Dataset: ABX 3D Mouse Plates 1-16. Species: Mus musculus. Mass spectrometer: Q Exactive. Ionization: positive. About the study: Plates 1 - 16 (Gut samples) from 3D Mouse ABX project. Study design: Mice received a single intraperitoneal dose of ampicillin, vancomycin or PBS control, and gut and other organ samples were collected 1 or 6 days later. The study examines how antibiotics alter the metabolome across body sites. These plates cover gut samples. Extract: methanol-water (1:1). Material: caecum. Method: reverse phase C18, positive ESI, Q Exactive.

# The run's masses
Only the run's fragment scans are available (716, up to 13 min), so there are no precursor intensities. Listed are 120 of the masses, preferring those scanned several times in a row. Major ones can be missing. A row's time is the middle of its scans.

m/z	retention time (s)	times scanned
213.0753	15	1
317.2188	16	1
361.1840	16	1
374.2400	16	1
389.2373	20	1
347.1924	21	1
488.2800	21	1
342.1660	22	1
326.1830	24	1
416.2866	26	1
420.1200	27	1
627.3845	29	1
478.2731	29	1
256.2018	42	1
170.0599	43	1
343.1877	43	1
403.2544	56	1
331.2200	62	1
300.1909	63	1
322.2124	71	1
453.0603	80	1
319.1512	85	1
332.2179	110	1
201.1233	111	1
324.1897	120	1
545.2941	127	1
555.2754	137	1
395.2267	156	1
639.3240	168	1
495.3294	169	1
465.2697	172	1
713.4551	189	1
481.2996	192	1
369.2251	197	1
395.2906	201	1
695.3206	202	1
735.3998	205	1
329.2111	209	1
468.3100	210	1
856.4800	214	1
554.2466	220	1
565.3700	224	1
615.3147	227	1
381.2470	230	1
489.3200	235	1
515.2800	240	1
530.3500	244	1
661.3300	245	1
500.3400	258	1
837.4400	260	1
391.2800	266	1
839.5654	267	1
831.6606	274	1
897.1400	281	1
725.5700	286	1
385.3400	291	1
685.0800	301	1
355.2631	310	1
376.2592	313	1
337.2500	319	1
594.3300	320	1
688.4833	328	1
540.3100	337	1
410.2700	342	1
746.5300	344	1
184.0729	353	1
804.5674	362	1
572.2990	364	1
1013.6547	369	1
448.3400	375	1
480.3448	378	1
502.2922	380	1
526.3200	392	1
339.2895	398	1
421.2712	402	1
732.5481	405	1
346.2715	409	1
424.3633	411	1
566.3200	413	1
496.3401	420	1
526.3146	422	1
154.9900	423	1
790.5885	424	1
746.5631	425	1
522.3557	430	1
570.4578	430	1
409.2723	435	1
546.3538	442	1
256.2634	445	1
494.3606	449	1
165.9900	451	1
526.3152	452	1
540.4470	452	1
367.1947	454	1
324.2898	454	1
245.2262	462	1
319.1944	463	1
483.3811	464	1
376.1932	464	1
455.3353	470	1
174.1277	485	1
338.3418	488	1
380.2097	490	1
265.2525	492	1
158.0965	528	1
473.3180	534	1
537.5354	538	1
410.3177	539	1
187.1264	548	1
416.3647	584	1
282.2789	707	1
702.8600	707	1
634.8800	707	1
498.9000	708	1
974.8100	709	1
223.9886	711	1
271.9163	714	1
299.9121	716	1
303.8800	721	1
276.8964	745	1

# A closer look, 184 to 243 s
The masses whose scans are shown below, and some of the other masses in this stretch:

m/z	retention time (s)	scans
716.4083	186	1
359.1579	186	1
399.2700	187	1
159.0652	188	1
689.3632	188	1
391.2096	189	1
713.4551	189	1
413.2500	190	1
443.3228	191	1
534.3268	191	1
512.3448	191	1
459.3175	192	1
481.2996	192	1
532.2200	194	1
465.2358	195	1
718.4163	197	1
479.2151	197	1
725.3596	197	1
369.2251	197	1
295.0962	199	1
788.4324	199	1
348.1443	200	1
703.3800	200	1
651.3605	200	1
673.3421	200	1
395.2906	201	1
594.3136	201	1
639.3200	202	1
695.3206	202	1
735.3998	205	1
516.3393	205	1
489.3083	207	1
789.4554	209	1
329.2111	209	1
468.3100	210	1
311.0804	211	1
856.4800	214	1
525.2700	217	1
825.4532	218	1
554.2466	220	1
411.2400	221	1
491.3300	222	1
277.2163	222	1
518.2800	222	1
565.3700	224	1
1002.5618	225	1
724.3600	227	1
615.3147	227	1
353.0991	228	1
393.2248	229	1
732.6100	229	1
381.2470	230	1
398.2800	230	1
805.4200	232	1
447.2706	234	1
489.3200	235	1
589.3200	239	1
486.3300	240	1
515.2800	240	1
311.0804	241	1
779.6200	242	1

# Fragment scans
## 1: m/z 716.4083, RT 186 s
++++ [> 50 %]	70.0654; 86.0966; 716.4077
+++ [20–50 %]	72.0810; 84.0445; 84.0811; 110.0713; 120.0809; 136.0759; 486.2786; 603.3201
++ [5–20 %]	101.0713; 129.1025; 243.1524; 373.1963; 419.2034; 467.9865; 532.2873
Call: Ion formula probably C32H55N9NaO8+. Another ion of the same compound would help confirm this. (p = 0.70).
Assigned peaks: 70.0654 = C4H8N+; 72.0810 = C4H10N+; 84.0445 = C4H6NO+; 84.0811 = C5H10N+; 86.0966 = C5H12N+; 101.0713 = C4H9N2O+; 110.0713 = C5H8N3+; 120.0809 = C8H10N+; 129.1025 = C6H13N2O+; 136.0759 = C8H10NO+; 716.4077 = precursor

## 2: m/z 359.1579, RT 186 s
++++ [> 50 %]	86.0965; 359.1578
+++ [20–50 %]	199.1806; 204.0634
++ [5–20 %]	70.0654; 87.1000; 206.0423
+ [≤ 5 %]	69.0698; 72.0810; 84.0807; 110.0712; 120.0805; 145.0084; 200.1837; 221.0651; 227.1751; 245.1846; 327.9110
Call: Ion C17H24N2NaO5+, likely [M+Na]+ of C17H24N2O5; structure open. (p = 0.77).
Assigned peaks: 70.0654 = C4H8N+; 72.0810 = C4H10N+; 84.0807 = C5H10N+; 86.0965 = C5H12N+; 120.0805 = C8H10N+; 204.0634 = C9H11NNaO3+ (loss of C8H13NO2); 206.0423 = C8H9NNaO4+ (loss of C9H15NO); 359.1578 = precursor

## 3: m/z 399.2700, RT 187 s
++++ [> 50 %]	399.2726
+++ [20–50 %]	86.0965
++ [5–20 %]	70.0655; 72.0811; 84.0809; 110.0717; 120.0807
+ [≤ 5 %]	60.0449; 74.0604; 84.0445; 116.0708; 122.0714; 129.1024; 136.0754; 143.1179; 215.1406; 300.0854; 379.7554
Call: By mass alone: 143.1179 C7H15N2O+, 136.0754 C8H10NO+, 129.1024 C6H13N2O+, 122.0714 C6H8N3+, 120.0807 C8H10N+, 116.0708 C5H10NO2+, 110.0717 C5H8N3+, 86.0965 C5H12N+, 84.0809 C5H10N+, 84.0445 C4H6NO+, 74.0604 C3H8NO+, 72.0811 C4H10N+, 70.0655 C4H8N+, 60.0449 C2H6NO+.

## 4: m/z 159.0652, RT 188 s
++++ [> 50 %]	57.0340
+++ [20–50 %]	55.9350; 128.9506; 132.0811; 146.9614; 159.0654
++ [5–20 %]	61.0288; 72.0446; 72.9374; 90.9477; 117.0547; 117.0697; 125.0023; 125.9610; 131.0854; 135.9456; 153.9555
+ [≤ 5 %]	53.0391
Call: Ion formula probably C7H11O4+.

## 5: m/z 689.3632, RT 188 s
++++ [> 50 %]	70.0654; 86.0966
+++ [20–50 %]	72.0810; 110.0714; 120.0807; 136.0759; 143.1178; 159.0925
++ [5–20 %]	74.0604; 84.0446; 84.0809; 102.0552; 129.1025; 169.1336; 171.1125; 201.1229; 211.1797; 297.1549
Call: Ion formula probably C32H49N8O9+. (p = 0.59).
Assigned peaks: 70.0654 = C4H8N+; 72.0810 = C4H10N+; 74.0604 = C3H8NO+; 84.0446 = C4H6NO+; 84.0809 = C5H10N+; 86.0966 = C5H12N+; 102.0552 = C4H8NO2+; 110.0714 = C5H8N3+; 120.0807 = C8H10N+; 129.1025 = C6H13N2O+; 136.0759 = C8H10NO+; 143.1178 = C7H15N2O+; 159.0925 = C10H11N2+; 169.1336 = C9H17N2O+; 171.1125 = C8H15N2O2+; 201.1229 = C9H17N2O3+; 211.1797 = C12H23N2O+

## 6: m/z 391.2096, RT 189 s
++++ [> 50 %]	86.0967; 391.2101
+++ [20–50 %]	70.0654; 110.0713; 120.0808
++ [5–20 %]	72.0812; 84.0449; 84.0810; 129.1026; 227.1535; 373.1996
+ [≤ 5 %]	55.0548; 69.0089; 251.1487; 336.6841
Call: By mass alone: 129.1026 C6H13N2O+, 120.0808 C8H10N+, 110.0713 C5H8N3+, 86.0967 C5H12N+, 84.0810 C5H10N+, 84.0449 C4H6NO+, 72.0812 C4H10N+, 70.0654 C4H8N+.

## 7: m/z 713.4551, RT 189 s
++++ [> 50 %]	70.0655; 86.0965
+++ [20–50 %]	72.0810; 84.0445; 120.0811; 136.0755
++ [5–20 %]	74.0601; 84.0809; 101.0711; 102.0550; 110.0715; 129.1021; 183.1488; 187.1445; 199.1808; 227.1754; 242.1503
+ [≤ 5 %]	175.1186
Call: Ion formula probably C33H61N8O9+. (p = 0.69).
Assigned peaks: 70.0655 = C4H8N+; 72.0810 = C4H10N+; 74.0601 = C3H8NO+; 84.0445 = C4H6NO+; 84.0809 = C5H10N+; 86.0965 = C5H12N+; 101.0711 = C4H9N2O+; 102.0550 = C4H8NO2+; 110.0715 = C5H8N3+; 120.0811 = C8H10N+; 129.1021 = C6H13N2O+; 136.0755 = C8H10NO+; 175.1186 = C6H15N4O2+; 183.1488 = C10H19N2O+; 187.1445 = C9H19N2O2+; 199.1808 = C11H23N2O+; 227.1754 = C12H23N2O2+; 242.1503 = C11H20N3O3+

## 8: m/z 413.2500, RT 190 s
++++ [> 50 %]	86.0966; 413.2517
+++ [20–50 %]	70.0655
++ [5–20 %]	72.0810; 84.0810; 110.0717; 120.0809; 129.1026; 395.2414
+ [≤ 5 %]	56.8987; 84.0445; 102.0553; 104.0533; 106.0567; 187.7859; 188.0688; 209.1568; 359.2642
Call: Formula candidates: C18H33N6O5+ 0.50. By mass alone: 129.1026 C6H13N2O+, 120.0809 C8H10N+, 110.0717 C5H8N3+, 86.0966 C5H12N+, 84.0810 C5H10N+, 84.0445 C4H6NO+, 72.0810 C4H10N+, 70.0655 C4H8N+.

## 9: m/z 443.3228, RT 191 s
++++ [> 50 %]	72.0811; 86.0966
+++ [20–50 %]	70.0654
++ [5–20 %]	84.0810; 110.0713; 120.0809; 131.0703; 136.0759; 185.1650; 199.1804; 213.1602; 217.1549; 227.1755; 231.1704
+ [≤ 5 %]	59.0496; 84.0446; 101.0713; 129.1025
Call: Ion C22H43N4O5+, likely [M+H]+ of C22H42N4O5; structure open. (p = 0.98).
Possible structures for C22H42N4O5 [M+H]+ (probability): CCC(C)C(N)C(=O)NC(C(=O)NC(C(=O)NC(C(=O)O)C(C)C)C(C)C)C(C)CC (20%); CCC(C)C(NC(=O)C(N)CC(C)C)C(=O)NC(C(=O)NC(C(=O)O)C(C)C)C(C)C (in silico) (7%); CCC(C)C(N)C(=O)NC(CC(C)C)C(=O)NC(C(=O)NC(C(=O)O)C(C)C)C(C)C (in silico) (4%); other (69%)
Assigned peaks: 70.0654 = C4H8N+; 72.0811 = C4H10N+; 84.0810 = C5H10N+; 86.0966 = C5H12N+; 101.0713 = C4H9N2O+; 110.0713 = C5H8N3+; 120.0809 = C8H10N+; 129.1025 = C6H13N2O+; 131.0703 = C6H11O3+; 136.0759 = C8H10NO+; 185.1650 = C10H21N2O+; 199.1804 = C11H23N2O+; 213.1602 = C11H21N2O2+; 217.1549 = C10H21N2O3+; 227.1755 = C12H23N2O2+; 231.1704 = C11H23N2O3+

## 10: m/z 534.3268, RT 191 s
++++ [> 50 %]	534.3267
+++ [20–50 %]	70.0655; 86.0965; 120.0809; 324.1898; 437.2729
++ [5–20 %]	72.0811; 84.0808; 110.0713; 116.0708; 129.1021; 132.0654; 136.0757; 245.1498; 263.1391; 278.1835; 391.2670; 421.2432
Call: Ion C25H45N5NaO6+, likely [M+Na]+ of C25H45N5O6; structure open. Another ion of the same compound would help confirm this. (p = 0.76).
Assigned peaks: 70.0655 = C4H8N+; 72.0811 = C4H10N+; 84.0808 = C5H10N+; 86.0965 = C5H12N+; 110.0713 = C5H8N3+; 116.0708 = C5H10NO2+; 120.0809 = C8H10N+; 129.1021 = C6H13N2O+; 132.0654 = C5H10NO3+; 136.0757 = C8H10NO+; 245.1498 = C11H21N2O4+; 263.1391 = C14H19N2O3+; 324.1898 = C14H27N3NaO4+; 391.2670 = C19H36N4NaO3+ (loss of C6H9NO3); 437.2729 = C20H38N4NaO5+ (loss of C5H7NO); 534.3267 = precursor

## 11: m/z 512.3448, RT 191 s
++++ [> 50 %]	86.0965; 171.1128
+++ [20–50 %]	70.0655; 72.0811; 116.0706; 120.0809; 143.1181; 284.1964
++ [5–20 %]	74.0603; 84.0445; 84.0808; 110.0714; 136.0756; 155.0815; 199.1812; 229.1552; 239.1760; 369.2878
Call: Appears at about the same time as scan 10, and the two masses fit one molecule, C25H45N5O6, as [M+Na]+ there and [M+H]+ here. So this ion is probably C25H46N5O6+.
Assigned peaks: 70.0655 = C4H8N+; 72.0811 = C4H10N+; 74.0603 = C3H8NO+; 84.0445 = C4H6NO+; 84.0808 = C5H10N+; 86.0965 = C5H12N+; 110.0714 = C5H8N3+; 116.0706 = C5H10NO2+; 120.0809 = C8H10N+; 136.0756 = C8H10NO+; 143.1181 = C7H15N2O+; 155.0815 = C7H11N2O2+; 171.1128 = C8H15N2O2+; 199.1812 = C11H23N2O+; 229.1552 = C11H21N2O3+; 239.1760 = C13H23N2O2+; 284.1964 = C14H26N3O3+

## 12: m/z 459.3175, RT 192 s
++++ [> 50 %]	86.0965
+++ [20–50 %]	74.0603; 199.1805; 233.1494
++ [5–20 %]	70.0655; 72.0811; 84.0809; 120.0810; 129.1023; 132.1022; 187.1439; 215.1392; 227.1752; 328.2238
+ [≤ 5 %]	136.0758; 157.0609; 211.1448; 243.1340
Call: Ion C22H43N4O6+, likely [M+H]+ of C22H42N4O6; structure open. (p = 0.98).
Assigned peaks: 70.0655 = C4H8N+; 72.0811 = C4H10N+; 74.0603 = C3H8NO+; 84.0809 = C5H10N+; 86.0965 = C5H12N+; 120.0810 = C8H10N+; 129.1023 = C6H13N2O+; 132.1022 = C6H14NO2+; 157.0609 = C6H9N2O3+; 187.1439 = C9H19N2O2+; 199.1805 = C11H23N2O+; 211.1448 = C11H19N2O2+; 215.1392 = C10H19N2O3+; 227.1752 = C12H23N2O2+; 233.1494 = C10H21N2O4+; 243.1340 = C11H19N2O4+; 328.2238 = C16H30N3O4+ (loss of C6H13NO2)

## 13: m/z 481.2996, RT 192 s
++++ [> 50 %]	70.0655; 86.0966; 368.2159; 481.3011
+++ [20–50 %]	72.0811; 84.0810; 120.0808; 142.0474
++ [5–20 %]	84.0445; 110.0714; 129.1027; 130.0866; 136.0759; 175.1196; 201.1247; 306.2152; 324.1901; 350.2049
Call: Elutes with scan 12, and together they fit one molecule, C22H42N4O6, as [M+H]+ there and [M+Na]+ here. The ion is then C22H42N4NaO6+.
Assigned peaks: 70.0655 = C4H8N+; 72.0811 = C4H10N+; 84.0445 = C4H6NO+; 84.0810 = C5H10N+; 86.0966 = C5H12N+; 110.0714 = C5H8N3+; 120.0808 = C8H10N+; 129.1027 = C6H13N2O+; 130.0866 = C6H12NO2+; 136.0759 = C8H10NO+; 142.0474 = C4H9NNaO3+; 175.1196 = C6H15N4O2+; 201.1247 = C12H18NaO+; 306.2152 = C15H29N3NaO2+ (loss of C7H13NO4); 324.1901 = C14H27N3NaO4+ (loss of C8H15NO2); 350.2049 = C16H29N3NaO4+ (loss of C6H13NO2); 368.2159 = C16H31N3NaO5+ (loss of C6H11NO); 481.3011 = precursor

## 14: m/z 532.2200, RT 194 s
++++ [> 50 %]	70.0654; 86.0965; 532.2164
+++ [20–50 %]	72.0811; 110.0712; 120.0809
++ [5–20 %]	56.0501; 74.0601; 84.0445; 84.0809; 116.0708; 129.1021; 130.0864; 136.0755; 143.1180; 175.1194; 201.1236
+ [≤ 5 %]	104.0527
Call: By mass alone: 143.1180 C7H15N2O+, 136.0755 C8H10NO+, 130.0864 C6H12NO2+, 129.1021 C6H13N2O+, 120.0809 C8H10N+, 116.0708 C5H10NO2+, 110.0712 C5H8N3+, 86.0965 C5H12N+, 84.0809 C5H10N+, 84.0445 C4H6NO+, 74.0601 C3H8NO+, 72.0811 C4H10N+, 70.0654 C4H8N+, 56.0501 C3H6N+.

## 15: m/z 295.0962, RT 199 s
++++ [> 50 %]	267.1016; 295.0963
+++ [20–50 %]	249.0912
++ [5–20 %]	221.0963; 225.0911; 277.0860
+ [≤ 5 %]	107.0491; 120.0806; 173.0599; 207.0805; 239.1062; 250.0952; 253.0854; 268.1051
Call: Ion formula C18H15O4+; adduct and structure open. (p = 1.00).
Assigned peaks: 107.0491 = C7H7O+ (loss of C11H8O3); 207.0805 = C15H11O+ (loss of C3H4O3); 221.0963 = C16H13O+ (loss of C2H2O3); 225.0911 = C15H13O2+ (loss of C3H2O2); 249.0912 = C17H13O2+ (loss of CH2O2); 253.0854 = C16H13O3+ (loss of C2H2O); 267.1016 = C17H15O3+ (loss of CO); 277.0860 = C18H13O3+ (loss of H2O); 295.0963 = precursor

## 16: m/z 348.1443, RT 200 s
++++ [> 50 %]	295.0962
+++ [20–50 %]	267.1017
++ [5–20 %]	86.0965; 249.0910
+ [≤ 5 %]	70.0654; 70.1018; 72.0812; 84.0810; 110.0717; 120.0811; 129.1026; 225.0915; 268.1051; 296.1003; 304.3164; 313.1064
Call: Ion formula C18H22NO6+; adduct and structure open. (p = 0.99).
Assigned peaks: 249.0910 = C17H13O2+; 267.1017 = C17H15O3+; 295.0962 = C18H15O4+ (loss of 2 H2O + NH3); 313.1064 = C18H17O5+ (loss of H2O + NH3)

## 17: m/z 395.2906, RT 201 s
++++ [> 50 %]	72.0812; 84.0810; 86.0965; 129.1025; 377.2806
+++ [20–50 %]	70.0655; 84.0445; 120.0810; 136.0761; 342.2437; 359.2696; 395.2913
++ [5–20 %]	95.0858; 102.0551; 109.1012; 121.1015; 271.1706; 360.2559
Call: Ion C22H39N2O4+, likely [M+H]+ of C22H38N2O4; structure open. (p = 0.91).
Assigned peaks: 70.0655 = C4H8N+; 72.0812 = C4H10N+; 84.0445 = C4H6NO+; 84.0810 = C5H10N+; 86.0965 = C5H12N+; 95.0858 = C7H11+; 102.0551 = C4H8NO2+; 109.1012 = C8H13+; 120.0810 = C8H10N+; 121.1015 = C9H13+; 129.1025 = C6H13N2O+; 136.0761 = C8H10NO+; 342.2437 = C22H32NO2+ (loss of 2 H2O + NH3); 359.2696 = C22H35N2O2+ (loss of 2 H2O); 377.2806 = C22H37N2O3+ (loss of H2O); 395.2913 = precursor

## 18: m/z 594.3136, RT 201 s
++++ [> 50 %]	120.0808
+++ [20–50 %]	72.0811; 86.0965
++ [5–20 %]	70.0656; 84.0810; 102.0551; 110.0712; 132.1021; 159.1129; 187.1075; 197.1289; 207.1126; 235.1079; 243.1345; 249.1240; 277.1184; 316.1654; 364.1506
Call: Ion C28H44N5O9+, likely [M+H]+ of C28H43N5O9; structure open. (p = 0.97).
Assigned peaks: 70.0656 = C4H8N+; 72.0811 = C4H10N+; 84.0810 = C5H10N+; 86.0965 = C5H12N+; 102.0551 = C4H8NO2+; 110.0712 = C5H8N3+; 120.0808 = C8H10N+; 132.1021 = C6H14NO2+; 159.1129 = C7H15N2O2+; 187.1075 = C8H15N2O3+; 197.1289 = C10H17N2O2+; 207.1126 = C11H15N2O2+; 235.1079 = C12H15N2O3+; 243.1345 = C11H19N2O4+; 249.1240 = C13H17N2O3+; 277.1184 = C14H17N2O4+; 316.1654 = C17H22N3O3+; 364.1506 = C17H22N3O6+

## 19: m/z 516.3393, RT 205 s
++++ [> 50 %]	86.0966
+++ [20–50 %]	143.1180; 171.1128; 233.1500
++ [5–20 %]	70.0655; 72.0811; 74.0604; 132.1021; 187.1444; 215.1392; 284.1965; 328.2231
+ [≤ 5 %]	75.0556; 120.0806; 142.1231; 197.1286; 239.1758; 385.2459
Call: Ion C24H46N5O7+, likely [M+H]+ of C24H45N5O7; structure open. (p = 1.00).
Assigned peaks: 70.0655 = C4H8N+; 72.0811 = C4H10N+; 74.0604 = C3H8NO+; 75.0556 = C2H7N2O+; 86.0966 = C5H12N+; 120.0806 = C8H10N+; 132.1021 = C6H14NO2+; 143.1180 = C7H15N2O+; 171.1128 = C8H15N2O2+; 187.1444 = C9H19N2O2+; 197.1286 = C10H17N2O2+; 215.1392 = C10H19N2O3+; 233.1500 = C10H21N2O4+; 239.1758 = C13H23N2O2+; 284.1965 = C14H26N3O3+; 328.2231 = C16H30N3O4+ (loss of C8H16N2O3)

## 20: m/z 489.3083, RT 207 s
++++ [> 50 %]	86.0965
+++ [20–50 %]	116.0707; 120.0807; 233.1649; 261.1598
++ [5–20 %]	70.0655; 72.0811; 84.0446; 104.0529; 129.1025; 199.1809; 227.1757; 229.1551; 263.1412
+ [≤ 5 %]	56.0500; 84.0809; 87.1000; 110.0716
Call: Ion formula C26H41N4O5+; adduct and structure open. (p = 1.00). Likely class: Polypeptides.
Assigned peaks: 70.0655 = C4H8N+; 72.0811 = C4H10N+; 84.0446 = C4H6NO+; 84.0809 = C5H10N+; 86.0965 = C5H12N+; 116.0707 = C5H10NO2+; 120.0807 = C8H10N+; 129.1025 = C6H13N2O+; 199.1809 = C11H23N2O+; 227.1757 = C12H23N2O2+; 229.1551 = C11H21N2O3+; 233.1649 = C14H21N2O+; 261.1598 = C15H21N2O2+

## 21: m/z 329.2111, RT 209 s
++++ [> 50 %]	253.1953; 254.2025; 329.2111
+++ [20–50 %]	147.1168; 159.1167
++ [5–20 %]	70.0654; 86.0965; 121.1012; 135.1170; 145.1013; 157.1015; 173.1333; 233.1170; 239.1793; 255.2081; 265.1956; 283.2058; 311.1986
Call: Precursor ion composition C21H29O3+; no structure assigned.
Assigned peaks: 121.1012 = C9H13+; 135.1170 = C10H15+ (loss of C11H14O3); 145.1013 = C11H13+ (loss of C10H16O3); 147.1168 = C11H15+ (loss of C10H14O3); 157.1015 = C12H13+ (loss of C9H16O3); 159.1167 = C12H15+ (loss of C9H14O3); 173.1333 = C13H17+ (loss of C8H12O3); 233.1170 = C14H17O3+ (loss of C7H12); 239.1793 = C18H23+ (loss of C3H6O3); 253.1953 = C19H25+ (loss of C2H4O3); 254.2025 = C19H26+•; 265.1956 = C20H25+ (loss of CH2O2 + H2O); 283.2058 = C20H27O+ (loss of CH2O2); 329.2111 = precursor

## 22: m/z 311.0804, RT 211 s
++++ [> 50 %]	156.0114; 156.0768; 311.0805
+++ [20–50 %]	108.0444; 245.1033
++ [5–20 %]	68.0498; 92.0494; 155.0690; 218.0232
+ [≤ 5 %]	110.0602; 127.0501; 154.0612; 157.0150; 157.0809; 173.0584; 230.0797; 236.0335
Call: C12H14N4O4S, seen as [M+H]+. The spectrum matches Sulfadimethoxine, COc1cc(NS(=O)(=O)c2ccc(N)cc2)nc(OC)n1 (MSI level 2). Alternative with the same formula: Sulfadoxine (COc1ncnc(NS(=O)(=O)c2ccc(N)cc2)c1OC).
Assigned peaks: 92.0494 = C6H6N+; 108.0444 = C6H6NO+; 110.0602 = C6H8NO+; 127.0501 = C5H7N2O2+ (loss of C7H8N2O2S); 154.0612 = C6H8N3O2+ (loss of C6H7NO2S); 156.0114 = C6H6NO2S+ (loss of C6H9N3O2); 156.0768 = C6H10N3O2+ (loss of C6H5NO2S); 218.0232 = C6H8N3O4S+ (loss of C6H7N); 245.1033 = C12H13N4O2+ (loss of H2O2S); 311.0805 = precursor

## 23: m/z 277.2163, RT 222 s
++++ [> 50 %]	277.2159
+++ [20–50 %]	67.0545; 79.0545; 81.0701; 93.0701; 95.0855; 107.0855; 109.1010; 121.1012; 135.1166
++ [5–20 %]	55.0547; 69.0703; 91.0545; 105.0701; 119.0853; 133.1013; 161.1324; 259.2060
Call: C18H30O3, seen as [M+H-H2O]+: FA 18:3;O. The places of the oxygens and of any double bond are not determined.
Assigned peaks: 55.0547 = C4H7+; 67.0545 = C5H7+; 69.0703 = C5H9+; 79.0545 = C6H7+ (loss of C12H22O2); 81.0701 = C6H9+ (loss of C12H20O2); 91.0545 = C7H7+ (loss of C11H22O2); 93.0701 = C7H9+ (loss of C11H20O2); 95.0855 = C7H11+ (loss of C11H18O2); 105.0701 = C8H9+ (loss of C10H20O2); 107.0855 = C8H11+ (loss of C10H18O2); 109.1010 = C8H13+ (loss of C10H16O2); 119.0853 = C9H11+ (loss of C9H18O2); 121.1012 = C9H13+ (loss of C9H16O2); 133.1013 = C10H13+ (loss of C8H16O2); 135.1166 = C10H15+ (loss of C8H14O2); 161.1324 = C12H17+ (loss of C6H12O2); 277.2159 = precursor

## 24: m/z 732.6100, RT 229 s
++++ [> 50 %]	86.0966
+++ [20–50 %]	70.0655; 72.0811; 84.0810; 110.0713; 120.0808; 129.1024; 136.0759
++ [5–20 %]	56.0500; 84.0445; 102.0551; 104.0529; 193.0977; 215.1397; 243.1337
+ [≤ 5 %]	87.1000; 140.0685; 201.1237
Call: Formula candidates: C40H82N3O8+ 0.14. By mass alone: 136.0759 C8H10NO+, 129.1024 C6H13N2O+, 120.0808 C8H10N+, 110.0713 C5H8N3+, 102.0551 C4H8NO2+, 86.0966 C5H12N+, 84.0810 C5H10N+, 84.0445 C4H6NO+, 72.0811 C4H10N+, 70.0655 C4H8N+, 56.0500 C3H6N+.

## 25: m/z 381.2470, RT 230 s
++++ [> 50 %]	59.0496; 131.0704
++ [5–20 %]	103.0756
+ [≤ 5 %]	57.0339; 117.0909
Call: Ion C18H37O8+, likely [M+H]+ of C18H36O8; structure open. (p = 0.96).
Possible structures for C18H36O8 [M+H]+ (probability): CC(O)COC(C)COC(C)COC(C)COC(C)COC(C)C(=O)O (in silico) (18%); CC(O)COC(C)COC(C)COC(C)C(=O)OC(C)COC(C)CO (5%); CC(O)COC(C)COC(C)COC(C)COC(C)COCCC(=O)O (3%); other (74%)
Assigned peaks: 59.0496 = C3H7O+; 103.0756 = C5H11O2+; 117.0909 = C6H13O2+; 131.0704 = C6H11O3+

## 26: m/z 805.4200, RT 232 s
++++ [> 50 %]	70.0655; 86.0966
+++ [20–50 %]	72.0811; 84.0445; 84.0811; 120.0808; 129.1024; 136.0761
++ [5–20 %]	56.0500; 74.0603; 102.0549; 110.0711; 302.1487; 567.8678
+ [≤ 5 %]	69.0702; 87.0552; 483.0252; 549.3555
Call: By mass alone: 136.0761 C8H10NO+, 129.1024 C6H13N2O+, 120.0808 C8H10N+, 110.0711 C5H8N3+, 102.0549 C4H8NO2+, 86.0966 C5H12N+, 84.0811 C5H10N+, 84.0445 C4H6NO+, 74.0603 C3H8NO+, 72.0811 C4H10N+, 70.0655 C4H8N+, 56.0500 C3H6N+.

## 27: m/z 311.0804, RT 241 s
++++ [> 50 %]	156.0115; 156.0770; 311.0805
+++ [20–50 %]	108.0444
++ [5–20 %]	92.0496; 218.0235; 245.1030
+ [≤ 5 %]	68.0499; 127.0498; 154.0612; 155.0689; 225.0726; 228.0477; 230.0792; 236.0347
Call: Neutral formula C12H14N4O4S ([M+H]+); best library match Sulfadimethoxine, SMILES COc1cc(NS(=O)(=O)c2ccc(N)cc2)nc(OC)n1.
Assigned peaks: 92.0496 = C6H6N+ (piece *c1ccc(N)cc1); 108.0444 = C6H6NO+; 127.0498 = C5H7N2O2+ (loss of C7H8N2O2S); 154.0612 = C6H8N3O2+ (piece *Nc1cc(OC)nc(OC)n1); 156.0115 = C6H6NO2S+ (piece *S(=O)(=O)c1ccc(N)cc1); 156.0770 = C6H10N3O2+ (piece *Nc1cc(OC)nc(OC)n1); 218.0235 = C6H8N3O4S+ (piece *S(=O)(=O)Nc1cc(OC)nc(OC)n1); 245.1030 = C12H13N4O2+ (loss of H2O2S); 311.0805 = precursor

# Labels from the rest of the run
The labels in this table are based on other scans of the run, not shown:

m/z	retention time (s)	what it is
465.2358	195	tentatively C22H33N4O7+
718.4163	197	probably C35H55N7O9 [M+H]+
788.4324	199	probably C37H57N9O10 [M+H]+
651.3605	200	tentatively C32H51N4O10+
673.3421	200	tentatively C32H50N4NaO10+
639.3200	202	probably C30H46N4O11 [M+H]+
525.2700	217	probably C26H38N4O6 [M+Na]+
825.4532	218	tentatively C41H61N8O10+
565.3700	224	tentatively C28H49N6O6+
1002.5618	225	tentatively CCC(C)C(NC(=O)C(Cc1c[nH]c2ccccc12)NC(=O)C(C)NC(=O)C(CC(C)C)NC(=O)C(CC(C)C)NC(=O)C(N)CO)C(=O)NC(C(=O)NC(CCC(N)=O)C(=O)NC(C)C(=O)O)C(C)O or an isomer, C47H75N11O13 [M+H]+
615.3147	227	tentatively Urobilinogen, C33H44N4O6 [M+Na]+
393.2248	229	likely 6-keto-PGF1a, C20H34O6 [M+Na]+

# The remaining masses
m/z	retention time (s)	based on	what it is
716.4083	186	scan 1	tentatively C32H55N9NaO8+
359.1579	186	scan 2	probably C17H24N2O5 [M+Na]+
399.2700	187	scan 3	unknown
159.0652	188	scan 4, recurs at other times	tentatively C7H11O4+ (perhaps background, or a peak's tail)
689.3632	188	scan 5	tentatively C32H49N8O9+
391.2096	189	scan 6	unknown
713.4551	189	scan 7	tentatively C33H61N8O9+
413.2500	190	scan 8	unknown
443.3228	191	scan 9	probably C22H42N4O5 [M+H]+
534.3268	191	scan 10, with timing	probably [M+Na]+ of the molecule that gives 512.3448 (C25H45N5O6)
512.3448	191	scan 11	probably C25H45N5O6 [M+H]+
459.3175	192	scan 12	probably C22H42N4O6 [M+H]+
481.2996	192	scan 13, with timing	probably [M+Na]+ of the molecule that gives 459.3175 (C22H42N4O6)
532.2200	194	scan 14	unknown
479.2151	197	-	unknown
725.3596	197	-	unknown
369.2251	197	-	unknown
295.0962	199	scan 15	C18H15O4+
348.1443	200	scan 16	C18H22NO6+
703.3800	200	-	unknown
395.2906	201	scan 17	probably C22H38N2O4 [M+H]+
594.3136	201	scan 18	probably C28H43N5O9 [M+H]+
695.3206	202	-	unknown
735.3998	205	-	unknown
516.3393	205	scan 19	probably C24H45N5O7 [M+H]+
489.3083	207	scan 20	C26H41N4O5+
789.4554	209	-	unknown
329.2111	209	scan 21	C21H29O3+
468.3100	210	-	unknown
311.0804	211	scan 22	putatively Sulfadimethoxine or an isomer, C12H14N4O4S [M+H]+, often an added standard
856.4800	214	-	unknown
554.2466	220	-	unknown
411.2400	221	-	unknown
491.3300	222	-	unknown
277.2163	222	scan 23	putatively FA 18:3;O, C18H30O3 [M+H-H2O]+
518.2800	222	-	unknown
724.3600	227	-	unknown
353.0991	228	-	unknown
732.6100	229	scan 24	unknown
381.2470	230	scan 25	probably C18H36O8 [M+H]+
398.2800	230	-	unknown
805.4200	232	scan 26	unknown
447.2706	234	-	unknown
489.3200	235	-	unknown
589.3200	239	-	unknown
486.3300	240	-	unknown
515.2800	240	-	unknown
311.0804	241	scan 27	putatively Sulfadimethoxine, C12H14N4O4S [M+H]+, often an added standard
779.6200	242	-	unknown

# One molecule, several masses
- At 191 s, 2 masses probably come from one molecule, C25H45N5O6: 512.3448 [M+H]+ and 534.3268 [M+Na]+.
- At 192 s, 2 masses probably come from one molecule, C22H42N4O6: 459.3175 [M+H]+ and 481.2996 [M+Na]+.